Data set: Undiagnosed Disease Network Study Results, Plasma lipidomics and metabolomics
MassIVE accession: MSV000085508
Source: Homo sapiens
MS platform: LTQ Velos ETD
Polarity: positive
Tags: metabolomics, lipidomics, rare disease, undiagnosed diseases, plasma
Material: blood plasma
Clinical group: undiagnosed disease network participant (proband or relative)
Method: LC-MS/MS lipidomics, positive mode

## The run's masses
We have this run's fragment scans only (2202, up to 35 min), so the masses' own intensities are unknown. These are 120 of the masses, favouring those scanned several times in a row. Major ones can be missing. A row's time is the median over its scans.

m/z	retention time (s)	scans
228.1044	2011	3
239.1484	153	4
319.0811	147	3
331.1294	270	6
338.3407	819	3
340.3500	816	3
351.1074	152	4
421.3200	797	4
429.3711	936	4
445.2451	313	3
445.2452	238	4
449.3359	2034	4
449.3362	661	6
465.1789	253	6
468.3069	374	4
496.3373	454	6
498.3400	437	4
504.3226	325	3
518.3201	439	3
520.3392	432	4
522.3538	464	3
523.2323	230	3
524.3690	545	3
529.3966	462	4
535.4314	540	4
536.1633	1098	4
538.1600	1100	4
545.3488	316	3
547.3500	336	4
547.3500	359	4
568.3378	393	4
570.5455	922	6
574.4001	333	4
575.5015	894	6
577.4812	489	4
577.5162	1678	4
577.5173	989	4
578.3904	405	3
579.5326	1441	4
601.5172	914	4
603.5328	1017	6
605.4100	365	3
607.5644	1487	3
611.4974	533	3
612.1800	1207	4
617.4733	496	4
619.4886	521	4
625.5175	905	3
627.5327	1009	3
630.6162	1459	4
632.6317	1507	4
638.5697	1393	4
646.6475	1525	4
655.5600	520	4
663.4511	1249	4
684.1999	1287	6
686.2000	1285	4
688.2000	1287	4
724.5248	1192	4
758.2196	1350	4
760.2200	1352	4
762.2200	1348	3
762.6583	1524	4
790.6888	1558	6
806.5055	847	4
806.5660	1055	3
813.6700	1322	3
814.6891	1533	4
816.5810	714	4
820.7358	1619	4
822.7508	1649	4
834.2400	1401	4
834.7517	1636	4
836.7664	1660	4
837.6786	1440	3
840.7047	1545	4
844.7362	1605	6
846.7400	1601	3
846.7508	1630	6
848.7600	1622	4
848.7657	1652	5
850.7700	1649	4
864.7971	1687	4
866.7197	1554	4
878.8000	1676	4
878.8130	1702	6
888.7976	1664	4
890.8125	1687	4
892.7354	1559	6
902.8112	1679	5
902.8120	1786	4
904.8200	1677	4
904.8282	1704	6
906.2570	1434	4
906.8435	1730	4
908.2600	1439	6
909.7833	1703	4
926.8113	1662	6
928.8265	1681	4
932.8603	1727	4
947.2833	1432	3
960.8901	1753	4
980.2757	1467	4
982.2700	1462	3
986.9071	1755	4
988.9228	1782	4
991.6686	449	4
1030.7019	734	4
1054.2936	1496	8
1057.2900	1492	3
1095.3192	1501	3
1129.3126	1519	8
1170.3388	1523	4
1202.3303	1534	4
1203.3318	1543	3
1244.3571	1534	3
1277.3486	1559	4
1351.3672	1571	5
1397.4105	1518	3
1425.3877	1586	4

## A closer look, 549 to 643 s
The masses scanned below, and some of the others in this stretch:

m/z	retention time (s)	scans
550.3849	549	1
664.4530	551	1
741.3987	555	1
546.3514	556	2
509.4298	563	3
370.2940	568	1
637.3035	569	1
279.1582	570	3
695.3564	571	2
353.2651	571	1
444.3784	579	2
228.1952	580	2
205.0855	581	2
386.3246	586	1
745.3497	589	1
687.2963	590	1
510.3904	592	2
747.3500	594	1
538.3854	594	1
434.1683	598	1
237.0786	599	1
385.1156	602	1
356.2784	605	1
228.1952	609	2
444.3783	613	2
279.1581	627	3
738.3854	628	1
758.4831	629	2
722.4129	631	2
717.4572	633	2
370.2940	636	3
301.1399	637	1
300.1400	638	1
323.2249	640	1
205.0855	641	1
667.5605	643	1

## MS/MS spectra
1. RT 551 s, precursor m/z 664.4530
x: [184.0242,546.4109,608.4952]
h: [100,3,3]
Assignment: Best ion formula, uncertain: C34H67NO9P+. This scan alone may not settle the call. (p = 0.67).
Assigned peaks:
  184.0242 C7H6NO5+

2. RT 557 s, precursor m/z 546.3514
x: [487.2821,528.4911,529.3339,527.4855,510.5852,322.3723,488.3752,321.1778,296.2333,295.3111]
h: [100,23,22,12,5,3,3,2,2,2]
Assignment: Composition C26H54NNaO7P+; not identified further. This scan alone may not settle the call.

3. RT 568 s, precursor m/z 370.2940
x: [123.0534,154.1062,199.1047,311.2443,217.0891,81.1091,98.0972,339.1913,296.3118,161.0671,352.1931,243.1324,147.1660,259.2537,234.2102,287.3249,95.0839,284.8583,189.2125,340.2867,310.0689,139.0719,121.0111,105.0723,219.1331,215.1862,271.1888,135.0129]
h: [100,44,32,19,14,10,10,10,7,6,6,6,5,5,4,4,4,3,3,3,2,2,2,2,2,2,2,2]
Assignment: Best ion formula, uncertain: C21H40NO4+. This scan alone may not settle the call. (p = 0.76).
Assigned peaks:
  98.0972 C6H12N+

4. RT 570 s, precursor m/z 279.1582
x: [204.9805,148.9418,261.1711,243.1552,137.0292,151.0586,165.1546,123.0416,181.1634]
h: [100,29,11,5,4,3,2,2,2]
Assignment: Composition C16H23O4+; not identified further. This scan alone may not settle the call. Some main peaks are unassigned, so the spectrum may be mixed.

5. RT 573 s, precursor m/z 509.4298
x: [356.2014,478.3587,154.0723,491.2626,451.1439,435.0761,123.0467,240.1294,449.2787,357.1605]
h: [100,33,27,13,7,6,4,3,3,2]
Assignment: Best ion formula, uncertain: C30H57N2O4+. This scan alone may not settle the call.

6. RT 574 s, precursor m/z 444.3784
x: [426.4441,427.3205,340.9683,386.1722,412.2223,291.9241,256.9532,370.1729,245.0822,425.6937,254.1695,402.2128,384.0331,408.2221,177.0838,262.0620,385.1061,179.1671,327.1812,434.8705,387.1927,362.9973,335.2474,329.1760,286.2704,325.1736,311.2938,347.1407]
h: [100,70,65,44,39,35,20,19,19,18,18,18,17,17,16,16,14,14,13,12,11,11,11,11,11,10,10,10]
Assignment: Best ion formula, uncertain: C24H50N3O4+. This scan alone may not settle the call. Some main peaks are unassigned, so the spectrum may be mixed.

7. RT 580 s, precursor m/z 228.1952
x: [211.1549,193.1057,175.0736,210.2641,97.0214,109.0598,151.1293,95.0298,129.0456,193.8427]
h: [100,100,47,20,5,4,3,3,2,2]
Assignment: Best ion formula, uncertain: C13H26NO2+. Some main peaks are unassigned, so the spectrum may be mixed.

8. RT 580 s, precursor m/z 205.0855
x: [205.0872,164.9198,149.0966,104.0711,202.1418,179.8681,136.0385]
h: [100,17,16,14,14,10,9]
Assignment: Best ion formula, uncertain: C12H13O3+. This scan alone may not settle the call.

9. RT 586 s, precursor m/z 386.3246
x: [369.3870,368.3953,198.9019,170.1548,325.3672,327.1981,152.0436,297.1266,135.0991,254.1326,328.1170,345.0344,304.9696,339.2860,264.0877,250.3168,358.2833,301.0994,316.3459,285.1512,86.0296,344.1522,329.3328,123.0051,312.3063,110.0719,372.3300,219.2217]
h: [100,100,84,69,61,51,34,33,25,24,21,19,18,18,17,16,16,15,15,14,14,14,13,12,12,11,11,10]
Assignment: Best ion formula, uncertain: C22H44NO4+.

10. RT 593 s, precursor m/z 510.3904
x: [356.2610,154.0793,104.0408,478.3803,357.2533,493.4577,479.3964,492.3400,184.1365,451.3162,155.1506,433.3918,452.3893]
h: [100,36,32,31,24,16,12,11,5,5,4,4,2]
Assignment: Composition C26H57NO6P+; not identified further. This scan alone may not settle the call.

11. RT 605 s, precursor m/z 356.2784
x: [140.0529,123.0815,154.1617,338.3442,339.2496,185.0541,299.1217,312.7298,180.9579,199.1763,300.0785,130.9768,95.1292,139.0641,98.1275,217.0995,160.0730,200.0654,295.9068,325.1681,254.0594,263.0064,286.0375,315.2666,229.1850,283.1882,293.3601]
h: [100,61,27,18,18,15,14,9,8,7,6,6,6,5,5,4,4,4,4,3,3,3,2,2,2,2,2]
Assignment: Best ion formula, uncertain: C20H38NO4+. This scan alone may not settle the call. Some main peaks are unassigned, so the spectrum may be mixed.

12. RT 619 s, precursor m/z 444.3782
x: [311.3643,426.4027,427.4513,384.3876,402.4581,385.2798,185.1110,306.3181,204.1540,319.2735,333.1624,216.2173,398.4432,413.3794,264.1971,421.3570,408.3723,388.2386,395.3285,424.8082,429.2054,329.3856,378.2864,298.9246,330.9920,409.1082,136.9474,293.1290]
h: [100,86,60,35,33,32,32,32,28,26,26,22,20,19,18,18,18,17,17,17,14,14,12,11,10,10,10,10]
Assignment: Reads as siloxane background ion. This scan alone may not settle the call. (p = 0.93)

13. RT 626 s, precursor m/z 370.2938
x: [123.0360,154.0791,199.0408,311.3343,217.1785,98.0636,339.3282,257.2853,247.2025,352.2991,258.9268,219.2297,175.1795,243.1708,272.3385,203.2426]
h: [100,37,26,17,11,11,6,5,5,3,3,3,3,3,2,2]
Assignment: Best ion formula, uncertain: C21H40NO4+. This scan alone may not settle the call.

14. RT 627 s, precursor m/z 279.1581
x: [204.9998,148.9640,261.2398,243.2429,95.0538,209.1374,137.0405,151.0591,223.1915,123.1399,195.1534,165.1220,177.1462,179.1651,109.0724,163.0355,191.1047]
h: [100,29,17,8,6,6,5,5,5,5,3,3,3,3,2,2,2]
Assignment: Composition C16H23O4+; not identified further. This scan alone may not settle the call. Some main peaks are unassigned, so the spectrum may be mixed.

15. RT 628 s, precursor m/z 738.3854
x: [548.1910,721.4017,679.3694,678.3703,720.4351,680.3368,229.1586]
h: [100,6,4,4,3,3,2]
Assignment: Best ion formula, uncertain: C42H57KN3O6+. Another ion of the same compound would help confirm this.

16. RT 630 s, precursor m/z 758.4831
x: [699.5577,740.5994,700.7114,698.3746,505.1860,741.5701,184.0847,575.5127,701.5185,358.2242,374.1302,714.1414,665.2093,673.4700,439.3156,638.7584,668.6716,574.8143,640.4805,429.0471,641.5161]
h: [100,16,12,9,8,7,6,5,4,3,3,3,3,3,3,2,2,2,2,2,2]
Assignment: Best ion formula, uncertain: C44H64N5O6+. Another ion of the same compound would help confirm this.

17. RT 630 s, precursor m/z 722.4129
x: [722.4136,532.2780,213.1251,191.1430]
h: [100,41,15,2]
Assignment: [M+Na]+ of C42H57N3O6; best candidate, uncertain: Antioxidant TH-1790, Cc1cc(C(C)(C)C)c(O)c(C)c1Cn1c(=O)n(Cc2c(C)cc(C(C)(C)C)c(O)c2C)c(=O)n(Cc2c(C)cc(C(C)(C)C)c(O)c2C)c1=O. (p = 0.57). Likely class: Benzene and substituted derivatives.
Assigned peaks:
  191.1430 C13H19O+
  213.1251 C13H18NaO+
  722.4136 C42H57N3NaO6+ precursor
Structure candidates for C42H57N3O6 [M+Na]+, most likely first:
  Antioxidant TH-1790, Cc1cc(C(C)(C)C)c(O)c(C)c1Cn1c(=O)n(Cc2c(C)cc(C(C)(C)C)c(O)c2C)c(=O)n(Cc2c(C)cc(C(C)(C)C)c(O)c2C)c1=O (0.57)
  CCc1cc(Cn2c(=O)n(Cc3cc(CC)c(O)c(C(C)(C)C)c3)c(=O)n(Cc3cc(CC)c(O)c(C(C)(C)C)c3)c2=O)cc(C(C)(C)C)c1O (0.04)
  CC(C)c1cc(Cn2c(=O)n(Cc3cc(C(C)C)c(O)c(C(C)C)c3)c(=O)n(Cc3cc(C(C)C)c(O)c(C(C)C)c3)c2=O)cc(C(C)C)c1O (0.04)
  none of these (0.35)

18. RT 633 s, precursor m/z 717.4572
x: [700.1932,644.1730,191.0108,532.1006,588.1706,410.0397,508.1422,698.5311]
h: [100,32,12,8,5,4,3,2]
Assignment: Elutes with scan 17, and the two masses fit one molecule, C42H57N3O6, as [M+Na]+ there and [M+NH4]+ here. So this ion is probably C42H61N4O6+.

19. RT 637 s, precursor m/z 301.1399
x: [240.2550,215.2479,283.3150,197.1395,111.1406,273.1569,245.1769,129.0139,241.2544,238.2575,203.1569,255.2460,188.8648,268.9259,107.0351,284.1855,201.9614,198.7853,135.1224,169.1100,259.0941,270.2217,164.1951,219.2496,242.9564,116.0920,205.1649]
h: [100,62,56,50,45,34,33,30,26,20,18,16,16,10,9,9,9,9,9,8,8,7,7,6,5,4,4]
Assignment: Composition C16H22NaO4+; not identified further. Another ion of the same compound would help confirm this.

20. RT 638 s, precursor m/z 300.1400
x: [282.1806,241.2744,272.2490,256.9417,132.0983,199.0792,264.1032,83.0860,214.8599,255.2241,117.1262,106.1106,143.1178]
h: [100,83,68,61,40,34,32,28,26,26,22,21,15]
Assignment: Low-mass fragments fit 83.0860 C6H11+.

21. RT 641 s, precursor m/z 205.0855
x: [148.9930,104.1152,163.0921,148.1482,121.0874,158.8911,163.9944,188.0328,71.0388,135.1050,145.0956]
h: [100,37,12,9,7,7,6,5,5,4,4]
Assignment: Best ion formula, uncertain: C12H13O3+. This scan alone may not settle the call. Some main peaks are unassigned, so the spectrum may be mixed.

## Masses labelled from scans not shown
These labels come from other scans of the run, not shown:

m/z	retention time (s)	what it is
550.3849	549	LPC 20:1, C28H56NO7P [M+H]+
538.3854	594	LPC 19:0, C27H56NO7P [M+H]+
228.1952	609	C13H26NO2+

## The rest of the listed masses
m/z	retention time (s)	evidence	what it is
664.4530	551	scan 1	tentatively C34H67NO9P+
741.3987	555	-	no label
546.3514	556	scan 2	probably C26H54NNaO7P+
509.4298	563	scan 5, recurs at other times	tentatively C30H57N2O4+ (perhaps background, or a peak's tail)
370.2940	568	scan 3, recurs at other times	tentatively C21H40NO4+ (perhaps background, or a peak's tail)
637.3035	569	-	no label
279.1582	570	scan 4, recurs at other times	probably C16H23O4+ (the spectrum may be mixed) (perhaps background, or a peak's tail)
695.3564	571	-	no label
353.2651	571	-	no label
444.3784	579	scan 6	tentatively C24H50N3O4+ (the spectrum may be mixed)
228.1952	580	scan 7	tentatively C13H26NO2+ (the spectrum may be mixed)
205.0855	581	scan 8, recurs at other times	tentatively C12H13O3+ (perhaps background, or a peak's tail)
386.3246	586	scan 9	tentatively C22H44NO4+
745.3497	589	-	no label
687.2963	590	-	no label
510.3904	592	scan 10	probably C26H57NO6P+
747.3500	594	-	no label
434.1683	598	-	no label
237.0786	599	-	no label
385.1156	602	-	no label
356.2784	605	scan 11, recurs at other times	tentatively C20H38NO4+ (the spectrum may be mixed) (perhaps background, or a peak's tail)
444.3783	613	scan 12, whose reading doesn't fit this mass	no label
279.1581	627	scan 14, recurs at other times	probably C16H23O4+ (the spectrum may be mixed) (perhaps background, or a peak's tail)
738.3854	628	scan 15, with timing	probably [M+K]+ of the molecule that gives 722.4129 (tentatively Antioxidant TH-1790), usually a lab contaminant
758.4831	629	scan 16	tentatively C44H64N5O6+
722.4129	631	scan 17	tentatively Antioxidant TH-1790, C42H57N3O6 [M+Na]+, usually a lab contaminant
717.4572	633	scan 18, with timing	probably [M+NH4]+ of the molecule that gives 722.4129 (tentatively Antioxidant TH-1790), usually a lab contaminant
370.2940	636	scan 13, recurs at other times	tentatively C21H40NO4+ (perhaps background, or a peak's tail)
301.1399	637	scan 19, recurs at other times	probably C16H22NaO4+ (perhaps background, or a peak's tail)
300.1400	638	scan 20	no label
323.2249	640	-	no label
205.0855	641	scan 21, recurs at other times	tentatively C12H13O3+ (the spectrum may be mixed) (perhaps background, or a peak's tail)
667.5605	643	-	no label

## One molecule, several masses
- At 631 s, 3 masses probably come from one molecule, tentatively Antioxidant TH-1790 (C42H57N3O6), usually a lab contaminant: 722.4129 [M+Na]+, 717.4572 [M+NH4]+ and 738.3854 [M+K]+.